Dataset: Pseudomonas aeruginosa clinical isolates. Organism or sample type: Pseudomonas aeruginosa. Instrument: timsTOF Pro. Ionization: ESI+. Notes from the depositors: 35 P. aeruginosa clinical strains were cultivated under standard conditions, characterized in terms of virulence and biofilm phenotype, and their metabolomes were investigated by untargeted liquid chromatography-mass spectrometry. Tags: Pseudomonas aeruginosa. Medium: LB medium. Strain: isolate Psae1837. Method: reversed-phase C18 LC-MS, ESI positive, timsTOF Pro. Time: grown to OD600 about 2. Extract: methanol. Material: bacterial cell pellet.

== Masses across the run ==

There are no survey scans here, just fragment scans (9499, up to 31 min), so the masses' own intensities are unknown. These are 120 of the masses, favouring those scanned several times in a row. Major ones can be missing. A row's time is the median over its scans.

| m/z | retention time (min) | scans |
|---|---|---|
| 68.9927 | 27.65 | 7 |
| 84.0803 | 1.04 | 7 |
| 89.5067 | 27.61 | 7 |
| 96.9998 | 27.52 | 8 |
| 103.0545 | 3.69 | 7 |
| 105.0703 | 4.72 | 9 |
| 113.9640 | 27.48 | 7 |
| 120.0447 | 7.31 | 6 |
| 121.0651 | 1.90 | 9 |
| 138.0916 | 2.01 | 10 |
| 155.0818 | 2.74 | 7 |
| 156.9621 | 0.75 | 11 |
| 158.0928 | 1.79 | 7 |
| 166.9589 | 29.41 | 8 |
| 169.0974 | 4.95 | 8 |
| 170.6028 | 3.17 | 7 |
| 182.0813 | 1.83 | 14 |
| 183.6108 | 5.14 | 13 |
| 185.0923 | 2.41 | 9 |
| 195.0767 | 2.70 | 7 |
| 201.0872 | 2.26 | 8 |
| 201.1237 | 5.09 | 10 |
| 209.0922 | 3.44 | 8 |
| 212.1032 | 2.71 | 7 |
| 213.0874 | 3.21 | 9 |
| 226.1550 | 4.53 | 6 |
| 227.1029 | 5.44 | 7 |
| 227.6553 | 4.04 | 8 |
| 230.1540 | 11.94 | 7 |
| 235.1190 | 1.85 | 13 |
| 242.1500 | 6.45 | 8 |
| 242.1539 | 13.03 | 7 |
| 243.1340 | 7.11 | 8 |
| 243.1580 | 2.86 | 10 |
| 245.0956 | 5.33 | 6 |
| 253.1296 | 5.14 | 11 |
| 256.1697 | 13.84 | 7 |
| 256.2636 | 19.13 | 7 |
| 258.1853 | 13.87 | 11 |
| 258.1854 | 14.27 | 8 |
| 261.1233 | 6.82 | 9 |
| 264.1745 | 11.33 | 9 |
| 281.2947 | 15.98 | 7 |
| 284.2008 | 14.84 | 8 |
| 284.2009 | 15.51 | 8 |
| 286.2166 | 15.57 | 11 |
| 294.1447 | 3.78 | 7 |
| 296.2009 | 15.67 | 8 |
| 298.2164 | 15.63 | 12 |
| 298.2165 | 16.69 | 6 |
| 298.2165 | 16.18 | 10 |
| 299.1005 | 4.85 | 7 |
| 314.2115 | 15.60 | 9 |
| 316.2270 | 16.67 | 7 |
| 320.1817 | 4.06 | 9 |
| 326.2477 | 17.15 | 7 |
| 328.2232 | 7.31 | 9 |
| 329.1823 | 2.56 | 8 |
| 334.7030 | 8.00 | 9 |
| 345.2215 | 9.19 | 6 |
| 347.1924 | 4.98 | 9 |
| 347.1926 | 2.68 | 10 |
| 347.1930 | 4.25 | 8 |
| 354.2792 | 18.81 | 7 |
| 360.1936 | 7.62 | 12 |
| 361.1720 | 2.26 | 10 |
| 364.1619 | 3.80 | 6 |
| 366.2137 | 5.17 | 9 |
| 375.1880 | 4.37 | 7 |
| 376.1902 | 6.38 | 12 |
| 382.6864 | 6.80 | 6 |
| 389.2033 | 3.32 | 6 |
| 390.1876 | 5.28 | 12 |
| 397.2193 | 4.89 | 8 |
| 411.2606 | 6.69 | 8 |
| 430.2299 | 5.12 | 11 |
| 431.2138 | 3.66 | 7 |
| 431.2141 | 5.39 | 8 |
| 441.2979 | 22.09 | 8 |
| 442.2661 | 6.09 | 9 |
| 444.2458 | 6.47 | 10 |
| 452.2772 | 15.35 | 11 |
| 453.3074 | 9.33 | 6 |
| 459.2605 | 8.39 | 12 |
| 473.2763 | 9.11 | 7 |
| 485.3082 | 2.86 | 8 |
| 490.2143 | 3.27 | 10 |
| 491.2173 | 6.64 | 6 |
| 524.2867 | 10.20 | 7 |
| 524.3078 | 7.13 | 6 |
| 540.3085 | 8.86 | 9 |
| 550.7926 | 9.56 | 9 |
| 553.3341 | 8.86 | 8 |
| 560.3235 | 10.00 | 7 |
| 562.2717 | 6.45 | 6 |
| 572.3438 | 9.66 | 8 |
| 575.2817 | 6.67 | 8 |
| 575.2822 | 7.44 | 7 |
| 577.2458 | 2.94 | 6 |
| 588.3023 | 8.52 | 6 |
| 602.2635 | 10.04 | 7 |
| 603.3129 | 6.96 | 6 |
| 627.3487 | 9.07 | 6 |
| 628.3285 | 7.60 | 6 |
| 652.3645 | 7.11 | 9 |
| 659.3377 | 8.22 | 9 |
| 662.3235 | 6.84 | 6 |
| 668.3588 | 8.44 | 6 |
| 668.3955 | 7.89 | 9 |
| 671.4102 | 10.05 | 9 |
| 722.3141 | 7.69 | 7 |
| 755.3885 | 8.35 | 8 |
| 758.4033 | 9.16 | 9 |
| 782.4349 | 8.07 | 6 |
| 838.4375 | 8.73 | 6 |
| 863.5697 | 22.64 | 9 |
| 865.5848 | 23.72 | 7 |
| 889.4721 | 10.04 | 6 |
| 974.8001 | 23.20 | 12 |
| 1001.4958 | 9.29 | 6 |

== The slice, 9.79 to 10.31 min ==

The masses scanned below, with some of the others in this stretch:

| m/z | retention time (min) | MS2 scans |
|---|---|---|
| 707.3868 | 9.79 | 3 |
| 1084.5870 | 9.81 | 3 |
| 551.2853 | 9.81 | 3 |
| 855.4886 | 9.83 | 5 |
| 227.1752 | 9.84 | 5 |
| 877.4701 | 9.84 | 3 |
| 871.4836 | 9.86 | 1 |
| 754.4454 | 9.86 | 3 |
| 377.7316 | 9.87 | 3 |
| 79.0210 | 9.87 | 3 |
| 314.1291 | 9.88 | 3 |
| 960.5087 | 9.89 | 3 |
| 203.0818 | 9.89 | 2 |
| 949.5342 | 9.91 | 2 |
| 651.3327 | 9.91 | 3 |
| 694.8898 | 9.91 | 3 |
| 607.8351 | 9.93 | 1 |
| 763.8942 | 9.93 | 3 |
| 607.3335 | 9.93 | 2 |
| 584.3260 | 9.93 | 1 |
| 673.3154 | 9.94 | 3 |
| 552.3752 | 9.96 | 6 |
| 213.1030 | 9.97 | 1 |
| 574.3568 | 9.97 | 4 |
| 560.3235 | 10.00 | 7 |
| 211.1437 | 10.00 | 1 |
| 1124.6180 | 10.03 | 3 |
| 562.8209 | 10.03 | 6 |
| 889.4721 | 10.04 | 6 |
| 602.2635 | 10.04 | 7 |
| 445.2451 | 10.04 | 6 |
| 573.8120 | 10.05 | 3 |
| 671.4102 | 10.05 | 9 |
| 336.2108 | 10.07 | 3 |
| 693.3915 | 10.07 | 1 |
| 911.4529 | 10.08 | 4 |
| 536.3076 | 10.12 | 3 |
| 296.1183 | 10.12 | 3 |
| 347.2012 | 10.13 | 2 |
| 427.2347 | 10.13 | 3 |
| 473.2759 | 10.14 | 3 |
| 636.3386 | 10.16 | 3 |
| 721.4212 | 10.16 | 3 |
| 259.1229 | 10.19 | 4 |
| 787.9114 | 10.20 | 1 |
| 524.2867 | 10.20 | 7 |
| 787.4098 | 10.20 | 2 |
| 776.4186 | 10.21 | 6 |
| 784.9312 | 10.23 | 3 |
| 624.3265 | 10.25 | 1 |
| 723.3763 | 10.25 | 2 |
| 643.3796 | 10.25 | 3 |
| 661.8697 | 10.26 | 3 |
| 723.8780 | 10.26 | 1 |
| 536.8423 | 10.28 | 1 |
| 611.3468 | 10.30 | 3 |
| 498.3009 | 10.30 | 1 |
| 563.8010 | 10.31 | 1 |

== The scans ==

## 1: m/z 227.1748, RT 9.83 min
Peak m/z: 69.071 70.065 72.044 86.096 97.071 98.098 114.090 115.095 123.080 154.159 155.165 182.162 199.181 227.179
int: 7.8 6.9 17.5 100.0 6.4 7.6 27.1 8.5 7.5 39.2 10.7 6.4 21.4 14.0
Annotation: Composition C12H23N2O2+; not identified further. Estimated probability 0.97. Class: Carboxylic acids and derivatives. A better scan would help confirm this.
Peak formulas, by exact mass:
m/z 199.181 C11H23N2O+ loss of CO
m/z 154.159 C10H20N+ loss of C2H3NO2
m/z 86.096 C5H12N+ loss of C7H11NO2
m/z 72.044 C3H6NO+ loss of C9H17NO
m/z 70.065 C4H8N+ loss of C8H15NO2
Chance of each structure:
Leucylleucine, CC(C)CC(N)C(=O)NC(CC(C)C)C(=O)O as [M+H-H2O]+, p=0.23
Cyclo(L-leucyl-leucyl), CC(C)CC1NC(=O)C(CC(C)C)NC1=O as [M+H]+, p=0.19
Cyclo-(Leu-Ile), CCC(C)C1N=C(O)C(CC(C)C)N=C1O as [M+H]+, p=0.16
none of these, p=0.42

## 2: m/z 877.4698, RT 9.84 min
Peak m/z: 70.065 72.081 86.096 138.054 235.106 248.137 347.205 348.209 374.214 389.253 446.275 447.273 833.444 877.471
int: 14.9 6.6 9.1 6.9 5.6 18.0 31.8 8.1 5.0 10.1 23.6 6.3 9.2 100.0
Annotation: Small ions: 72.081 C4H10N+, 70.065 C4H8N+. No formula scored well. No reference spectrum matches.

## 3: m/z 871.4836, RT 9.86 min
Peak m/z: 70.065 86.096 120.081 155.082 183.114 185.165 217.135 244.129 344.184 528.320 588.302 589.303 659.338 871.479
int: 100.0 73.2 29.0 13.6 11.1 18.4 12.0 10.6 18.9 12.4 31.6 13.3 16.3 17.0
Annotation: Small ions: 155.082 C7H11N2O2+, 120.081 C8H10N+, 86.096 C5H12N+, 70.065 C4H8N+. No formula scored well. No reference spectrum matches.

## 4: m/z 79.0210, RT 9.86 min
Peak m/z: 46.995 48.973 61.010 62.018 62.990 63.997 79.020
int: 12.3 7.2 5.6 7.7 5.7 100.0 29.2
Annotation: [M+H]+ of C2H6OS, probably Dimethyl sulfoxide, C[S+](C)[O-]. Estimated probability 0.78.
Peak formulas, by exact mass:
m/z 62.990 CH3OS+ loss of CH4
m/z 61.010 C2H5S+ loss of H2O
m/z 46.995 CH3S+ loss of CH4O
Chance of each structure for C2H6OS [M+H]+:
Dimethyl sulfoxide, C[S+](C)[O-], p=0.78
none of these, p=0.22

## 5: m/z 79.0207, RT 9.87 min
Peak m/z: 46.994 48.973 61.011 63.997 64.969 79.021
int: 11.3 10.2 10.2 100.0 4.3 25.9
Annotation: [M+H]+ of C2H6OS, probably Dimethyl sulfoxide, C[S+](C)[O-]. Estimated probability 0.78.
Peak formulas, by exact mass:
m/z 79.021 C2H7OS+ (precursor)
m/z 61.011 C2H5S+ loss of H2O
Chance of each structure for C2H6OS [M+H]+:
Dimethyl sulfoxide, C[S+](C)[O-], p=0.78
none of these, p=0.22

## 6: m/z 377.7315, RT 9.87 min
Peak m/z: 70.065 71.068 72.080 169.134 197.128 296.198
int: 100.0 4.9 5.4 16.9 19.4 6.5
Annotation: Small ions: 169.134 C9H17N2O+, 70.065 C4H8N+. No formula scored well. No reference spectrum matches.

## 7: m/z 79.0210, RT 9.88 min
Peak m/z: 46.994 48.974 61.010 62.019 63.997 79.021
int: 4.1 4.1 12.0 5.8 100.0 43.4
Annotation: Tentatively Dimethyl sulfoxide, C[S+](C)[O-] (C2H6OS, [M+H]+). This spectrum alone may not be enough to confirm it. Estimated probability 0.58.
Peak formulas, by exact mass:
m/z 79.021 C2H7OS+ (precursor)
m/z 61.010 C2H5S+ loss of H2O
m/z 48.974 HOS+ loss of C2H6
m/z 46.994 CH3S+ loss of CH4O
Chance of each structure for C2H6OS [M+H]+:
Dimethyl sulfoxide, C[S+](C)[O-], p=0.58
none of these, p=0.42

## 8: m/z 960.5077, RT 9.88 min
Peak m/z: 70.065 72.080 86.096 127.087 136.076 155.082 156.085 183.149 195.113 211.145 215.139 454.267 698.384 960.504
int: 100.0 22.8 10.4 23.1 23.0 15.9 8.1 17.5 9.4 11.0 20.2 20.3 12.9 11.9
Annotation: Small ions: 155.082 C7H11N2O2+, 136.076 C8H10NO+, 127.087 C6H11N2O+, 86.096 C5H12N+, 72.080 C4H10N+, 70.065 C4H8N+. No formula scored well. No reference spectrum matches.

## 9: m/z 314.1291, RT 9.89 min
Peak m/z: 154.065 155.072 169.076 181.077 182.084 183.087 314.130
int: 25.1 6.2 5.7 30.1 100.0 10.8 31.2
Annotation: Tentatively 3-(9H-pyrido[3,4-b]indol-1-ylmethyl)-1,3-dihydroindol-2-one, O=C1Nc2ccccc2C1Cc1nccc2c1[nH]c1ccccc12 (C20H15N3O, [M+H]+). Estimated probability 0.66.
Peak formulas, by exact mass:
m/z 314.130 C20H16N3O+ (precursor)
m/z 182.084 C12H10N2+•
m/z 181.077 C12H9N2+ loss of C8H7NO
m/z 169.076 C11H9N2+ loss of C9H7NO
m/z 154.065 C11H8N+ loss of C9H8N2O
Chance of each structure for C20H15N3O [M+H]+:
3-(9H-pyrido[3,4-b]indol-1-ylmethyl)-1,3-dihydroindol-2-one, O=C1Nc2ccccc2C1Cc1nccc2c1[nH]c1ccccc12, p=0.66
none of these, p=0.34

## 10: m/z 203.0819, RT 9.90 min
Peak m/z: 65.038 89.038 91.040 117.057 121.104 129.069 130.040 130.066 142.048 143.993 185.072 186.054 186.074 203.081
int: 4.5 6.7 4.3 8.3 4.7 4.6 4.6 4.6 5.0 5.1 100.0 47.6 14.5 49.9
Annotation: Tentatively Vasicinone, O=c1c2ccccc2nc2n1CCC2O (C11H10N2O2, [M+H]+). Estimated probability 0.57.
Peak formulas, by exact mass:
m/z 203.081 C11H11N2O2+ (precursor)
m/z 185.072 C11H9N2O+ loss of H2O
m/z 130.066 C9H8N+ loss of C2H3NO2
m/z 89.038 C7H5+ loss of C4H6N2O2
m/z 65.038 C5H5+ loss of C6H6N2O2
Chance of each structure for C11H10N2O2 [M+H]+:
Vasicinone, O=c1c2ccccc2nc2n1CCC2O, p=0.57
none of these, p=0.43

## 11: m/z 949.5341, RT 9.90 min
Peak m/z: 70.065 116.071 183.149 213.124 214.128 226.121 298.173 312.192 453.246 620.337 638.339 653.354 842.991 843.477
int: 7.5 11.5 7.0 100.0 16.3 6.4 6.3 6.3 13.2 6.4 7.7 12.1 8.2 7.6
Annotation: Small ions: 116.071 C5H10NO2+, 70.065 C4H8N+. No formula scored well. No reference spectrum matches.

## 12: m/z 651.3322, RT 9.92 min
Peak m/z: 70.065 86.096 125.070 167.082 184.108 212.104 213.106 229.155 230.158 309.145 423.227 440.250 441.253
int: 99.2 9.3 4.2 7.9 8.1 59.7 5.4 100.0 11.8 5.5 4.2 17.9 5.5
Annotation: Small ions: 167.082 C8H11N2O2+, 86.096 C5H12N+, 70.065 C4H8N+. No formula scored well. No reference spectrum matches.

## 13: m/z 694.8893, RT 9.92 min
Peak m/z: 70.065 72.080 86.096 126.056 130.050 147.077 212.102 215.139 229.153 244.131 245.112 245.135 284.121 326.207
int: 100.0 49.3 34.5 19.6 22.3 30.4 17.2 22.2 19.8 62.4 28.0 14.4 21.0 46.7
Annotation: Small ions: 147.077 C5H11N2O3+, 130.050 C5H8NO3+, 86.096 C5H12N+, 70.065 C4H8N+. No formula scored well. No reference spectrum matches.

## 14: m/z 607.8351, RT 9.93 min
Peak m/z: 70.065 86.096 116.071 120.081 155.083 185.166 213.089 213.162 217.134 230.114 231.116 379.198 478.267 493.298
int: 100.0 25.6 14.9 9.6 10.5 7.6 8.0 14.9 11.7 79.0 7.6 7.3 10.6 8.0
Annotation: Small ions: 120.081 C8H10N+, 116.071 C5H10NO2+, 86.096 C5H12N+, 70.065 C4H8N+. No formula scored well. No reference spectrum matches.

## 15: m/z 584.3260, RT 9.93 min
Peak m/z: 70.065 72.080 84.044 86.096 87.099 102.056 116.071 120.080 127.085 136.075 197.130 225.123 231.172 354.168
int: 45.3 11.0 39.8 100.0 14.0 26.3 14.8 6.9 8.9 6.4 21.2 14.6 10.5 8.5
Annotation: Ion formula probably C27H46N5O9+. A better scan would help confirm this. Estimated probability 0.51.
Peak formulas, by exact mass:
m/z 231.172 C11H23N2O3+
m/z 225.123 C11H17N2O3+
m/z 136.075 C8H10NO+
m/z 120.080 C8H10N+
m/z 116.071 C5H10NO2+
m/z 102.056 C4H8NO2+
m/z 86.096 C5H12N+
m/z 84.044 C4H6NO+
m/z 72.080 C4H10N+
m/z 70.065 C4H8N+

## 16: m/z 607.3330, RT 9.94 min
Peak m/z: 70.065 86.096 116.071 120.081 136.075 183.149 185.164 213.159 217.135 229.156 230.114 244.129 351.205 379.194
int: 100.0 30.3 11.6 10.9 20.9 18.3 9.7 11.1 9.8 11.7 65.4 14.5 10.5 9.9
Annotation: Small ions: 120.081 C8H10N+, 116.071 C5H10NO2+, 86.096 C5H12N+, 70.065 C4H8N+. No formula scored well. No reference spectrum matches.

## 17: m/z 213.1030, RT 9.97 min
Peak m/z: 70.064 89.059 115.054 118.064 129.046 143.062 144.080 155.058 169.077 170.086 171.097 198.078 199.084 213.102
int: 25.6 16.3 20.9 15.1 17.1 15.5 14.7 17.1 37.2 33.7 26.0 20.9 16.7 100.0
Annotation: Ion C13H13N2O+, likely [M+H]+ of C13H12N2O; structure open.

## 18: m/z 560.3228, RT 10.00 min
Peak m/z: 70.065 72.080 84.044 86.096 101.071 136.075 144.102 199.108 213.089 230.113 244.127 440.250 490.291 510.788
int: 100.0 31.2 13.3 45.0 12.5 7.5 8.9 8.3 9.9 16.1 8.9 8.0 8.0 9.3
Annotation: Small ions: 144.102 C7H14NO2+, 101.071 C4H9N2O+, 86.096 C5H12N+, 84.044 C4H6NO+, 72.080 C4H10N+, 70.065 C4H8N+. No formula scored well. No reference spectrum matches.

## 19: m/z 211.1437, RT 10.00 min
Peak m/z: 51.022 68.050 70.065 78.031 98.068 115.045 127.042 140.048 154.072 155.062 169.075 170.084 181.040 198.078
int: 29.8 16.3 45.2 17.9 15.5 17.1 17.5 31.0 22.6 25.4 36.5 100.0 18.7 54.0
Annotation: Ion formula probably C11H19N2O2+. Some main peaks are unassigned, so the spectrum may be mixed.

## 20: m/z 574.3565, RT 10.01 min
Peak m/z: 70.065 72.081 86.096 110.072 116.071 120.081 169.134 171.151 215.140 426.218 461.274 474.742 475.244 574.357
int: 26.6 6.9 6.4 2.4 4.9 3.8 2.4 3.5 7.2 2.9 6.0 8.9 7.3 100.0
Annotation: Ion C28H49N5NaO6+, likely [M+Na]+ of C28H49N5O6; structure open. This ion alone may not settle the call. Estimated probability 0.86.
Peak formulas, by exact mass:
m/z 574.357 C28H49N5NaO6+ (precursor)
m/z 461.274 C22H38N4NaO5+ loss of C6H11NO
m/z 215.140 C10H19N2O3+
m/z 169.134 C9H17N2O+
m/z 120.081 C8H10N+
m/z 116.071 C5H10NO2+
m/z 110.072 C5H8N3+
m/z 86.096 C5H12N+
m/z 72.081 C4H10N+
m/z 70.065 C4H8N+

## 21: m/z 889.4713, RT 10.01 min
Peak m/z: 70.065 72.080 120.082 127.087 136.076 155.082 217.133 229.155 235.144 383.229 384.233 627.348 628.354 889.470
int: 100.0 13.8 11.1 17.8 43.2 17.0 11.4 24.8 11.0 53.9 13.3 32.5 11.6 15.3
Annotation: Small ions: 155.082 C7H11N2O2+, 136.076 C8H10NO+, 127.087 C6H11N2O+, 72.080 C4H10N+, 70.065 C4H8N+. No formula scored well. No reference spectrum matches.

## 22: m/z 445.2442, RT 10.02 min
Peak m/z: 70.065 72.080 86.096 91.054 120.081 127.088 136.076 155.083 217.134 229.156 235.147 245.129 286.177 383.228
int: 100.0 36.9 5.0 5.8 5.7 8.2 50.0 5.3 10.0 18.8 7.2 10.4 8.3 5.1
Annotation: Small ions: 136.076 C8H10NO+, 120.081 C8H10N+, 91.054 C7H7+, 72.080 C4H10N+, 70.065 C4H8N+. Candidate ion formulas, none certain: C23H33N4O5+, score 0.13. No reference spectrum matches.

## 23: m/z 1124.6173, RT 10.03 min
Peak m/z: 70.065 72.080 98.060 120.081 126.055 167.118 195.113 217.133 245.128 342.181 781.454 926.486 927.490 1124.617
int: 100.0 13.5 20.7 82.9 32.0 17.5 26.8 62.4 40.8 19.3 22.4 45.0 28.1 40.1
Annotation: Small ions: 126.055 C6H8NO2+, 120.081 C8H10N+, 72.080 C4H10N+, 70.065 C4H8N+. No formula scored well. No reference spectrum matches.

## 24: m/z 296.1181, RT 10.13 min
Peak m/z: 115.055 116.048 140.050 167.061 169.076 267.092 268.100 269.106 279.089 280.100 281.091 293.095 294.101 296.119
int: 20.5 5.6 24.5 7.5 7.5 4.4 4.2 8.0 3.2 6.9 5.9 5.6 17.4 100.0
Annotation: Composition C20H14N3+; not identified further. Estimated probability 1.00. Class: Harmala alkaloids.
Peak formulas, by exact mass:
m/z 296.119 C20H14N3+ (precursor)
m/z 280.100 C20H12N2+•
m/z 268.100 C19H12N2+•
m/z 267.092 C19H11N2+ loss of CH3N
m/z 169.076 C11H9N2+ loss of C9H5N
m/z 167.061 C11H7N2+ loss of C9H7N
m/z 140.050 C10H6N+ loss of C10H8N2
m/z 115.055 C9H7+ loss of C11H7N3

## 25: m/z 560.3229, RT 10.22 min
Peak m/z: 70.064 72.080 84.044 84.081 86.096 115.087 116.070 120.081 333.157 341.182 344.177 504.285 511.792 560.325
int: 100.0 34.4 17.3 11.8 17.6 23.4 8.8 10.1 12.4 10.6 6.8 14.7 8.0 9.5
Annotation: Small ions: 120.081 C8H10N+, 116.070 C5H10NO2+, 115.087 C5H11N2O+, 86.096 C5H12N+, 84.081 C5H10N+, 72.080 C4H10N+. No formula scored well. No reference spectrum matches.

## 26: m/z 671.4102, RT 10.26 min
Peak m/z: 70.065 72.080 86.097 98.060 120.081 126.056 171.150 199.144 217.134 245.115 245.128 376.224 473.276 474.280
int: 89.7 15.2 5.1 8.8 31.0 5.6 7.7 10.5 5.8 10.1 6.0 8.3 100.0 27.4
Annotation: [M+H]+ of C35H54N6O7; a weak lead is CC(C)CC(NC(=O)C(Cc1ccccc1)NC(=O)C1CCCN1C(=O)C1CCCN1C(=O)C(NC(=O)C(N)C(C)C)C(C)C)C(=O)O or something close to it. Estimated probability 0.58. Class: Polypeptides.
Peak formulas, by exact mass:
m/z 473.276 C25H37N4O5+ loss of C10H18N2O2
m/z 376.224 C20H30N3O4+
m/z 245.128 C14H17N2O2+
m/z 217.134 C13H17N2O+
m/z 199.144 C10H19N2O2+
m/z 171.150 C9H19N2O+
m/z 126.056 C6H8NO2+
m/z 120.081 C8H10N+
m/z 98.060 C5H8NO+
m/z 86.097 C5H12N+
m/z 72.080 C4H10N+
m/z 70.065 C4H8N+

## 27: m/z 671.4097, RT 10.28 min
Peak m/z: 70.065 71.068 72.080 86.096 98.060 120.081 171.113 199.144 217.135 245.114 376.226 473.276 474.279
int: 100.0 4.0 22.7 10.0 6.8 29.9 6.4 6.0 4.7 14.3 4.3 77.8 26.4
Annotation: Ion formula probably C35H55N6O7+. Estimated probability 0.52.
Peak formulas, by exact mass:
m/z 473.276 C25H37N4O5+ loss of C10H18N2O2
m/z 217.135 C13H17N2O+
m/z 199.144 C10H19N2O2+
m/z 171.113 C8H15N2O2+
m/z 120.081 C8H10N+
m/z 98.060 C5H8NO+
m/z 86.096 C5H12N+
m/z 72.080 C4H10N+
m/z 70.065 C4H8N+
Chance of each structure for C35H54N6O7 [M+H]+:
CC(C)CC(NC(=O)C(Cc1ccccc1)NC(=O)C1CCCN1C(=O)C1CCCN1C(=O)C(NC(=O)C(N)C(C)C)C(C)C)C(=O)O, p=0.13
none of these, p=0.87

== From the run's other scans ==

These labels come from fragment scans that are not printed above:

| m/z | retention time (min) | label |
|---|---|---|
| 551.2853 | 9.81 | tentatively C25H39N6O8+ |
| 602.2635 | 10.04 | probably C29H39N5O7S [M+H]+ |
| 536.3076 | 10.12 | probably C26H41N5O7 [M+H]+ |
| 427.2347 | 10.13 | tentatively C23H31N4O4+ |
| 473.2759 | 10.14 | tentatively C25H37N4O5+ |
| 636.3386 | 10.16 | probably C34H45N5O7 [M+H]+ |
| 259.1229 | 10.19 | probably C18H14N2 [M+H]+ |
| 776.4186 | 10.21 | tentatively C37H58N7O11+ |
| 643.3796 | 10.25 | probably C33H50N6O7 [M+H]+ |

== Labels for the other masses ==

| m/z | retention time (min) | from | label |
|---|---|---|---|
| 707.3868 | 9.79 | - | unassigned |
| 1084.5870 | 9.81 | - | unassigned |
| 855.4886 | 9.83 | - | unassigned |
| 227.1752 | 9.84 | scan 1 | probably C12H23N2O2+ |
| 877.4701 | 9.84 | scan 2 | unassigned |
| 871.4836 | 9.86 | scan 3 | unassigned |
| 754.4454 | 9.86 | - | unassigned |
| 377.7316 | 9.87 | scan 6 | unassigned |
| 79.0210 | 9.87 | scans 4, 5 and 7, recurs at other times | likely Dimethyl sulfoxide, C2H6OS [M+H]+, usually a lab contaminant (perhaps background, or a peak's tail) |
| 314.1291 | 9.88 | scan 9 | tentatively 3-(9H-pyrido[3,4-b]indol-1-ylmethyl)-1,3-dihydroindol-2-one, C20H15N3O [M+H]+ |
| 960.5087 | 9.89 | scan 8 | unassigned |
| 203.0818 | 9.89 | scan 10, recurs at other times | tentatively Vasicinone, C11H10N2O2 [M+H]+ (perhaps background, or a peak's tail) |
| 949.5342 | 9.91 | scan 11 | unassigned |
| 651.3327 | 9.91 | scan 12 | unassigned |
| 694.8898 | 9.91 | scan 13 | unassigned |
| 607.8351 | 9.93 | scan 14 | unassigned |
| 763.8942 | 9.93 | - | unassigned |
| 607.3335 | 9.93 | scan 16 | unassigned |
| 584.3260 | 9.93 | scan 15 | tentatively C27H46N5O9+ |
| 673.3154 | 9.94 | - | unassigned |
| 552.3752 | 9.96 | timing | probably [M+H]+ of the molecule that gives 574.3568 (C28H49N5O6) |
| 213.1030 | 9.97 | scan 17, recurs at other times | probably C13H12N2O [M+H]+ (perhaps background, or a peak's tail) |
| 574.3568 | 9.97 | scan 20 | probably C28H49N5O6 [M+Na]+ |
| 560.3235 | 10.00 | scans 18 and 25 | unassigned |
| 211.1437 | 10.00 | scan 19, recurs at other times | tentatively C11H19N2O2+ (the spectrum may be mixed) (perhaps background, or a peak's tail) |
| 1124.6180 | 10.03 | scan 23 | unassigned |
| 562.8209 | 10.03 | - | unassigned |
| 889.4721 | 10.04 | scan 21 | unassigned |
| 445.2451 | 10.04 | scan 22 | unassigned |
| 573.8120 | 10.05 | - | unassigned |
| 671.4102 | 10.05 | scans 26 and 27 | tentatively CC(C)CC(NC(=O)C(Cc1ccccc1)NC(=O)C1CCCN1C(=O)C1CCCN1C(=O)C(NC(=O)C(N)C(C)C)C(C)C)C(=O)O or an isomer, C35H54N6O7 [M+H]+ |
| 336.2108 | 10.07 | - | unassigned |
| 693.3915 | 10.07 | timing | probably [M+Na]+ of the molecule that gives 671.4102 (C35H54N6O7) |
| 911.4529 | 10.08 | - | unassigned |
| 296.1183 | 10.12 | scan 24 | C20H14N3+ |
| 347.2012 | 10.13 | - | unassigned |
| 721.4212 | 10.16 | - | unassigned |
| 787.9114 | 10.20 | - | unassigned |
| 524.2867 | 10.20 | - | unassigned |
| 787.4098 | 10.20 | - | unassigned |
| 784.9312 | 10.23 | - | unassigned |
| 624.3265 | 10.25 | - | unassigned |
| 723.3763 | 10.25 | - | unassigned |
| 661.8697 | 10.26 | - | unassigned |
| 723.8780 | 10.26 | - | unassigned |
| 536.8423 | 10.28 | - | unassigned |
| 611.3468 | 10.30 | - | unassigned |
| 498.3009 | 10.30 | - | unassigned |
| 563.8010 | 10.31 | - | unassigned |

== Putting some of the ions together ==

- At 9.97 min, 2 masses probably come from one molecule, C28H49N5O6: 574.3568 [M+Na]+ and 552.3752 [M+H]+.
- At 10.05 min, 2 masses probably come from one molecule, tentatively CC(C)CC(NC(=O)C(Cc1ccccc1)NC(=O)C1CCCN1C(=O)C1CCCN1C(=O)C(NC(=O)C(N)C(C)C)C(C)C)C(=O)O or an isomer (C35H54N6O7): 671.4102 [M+H]+ and 693.3915 [M+Na]+.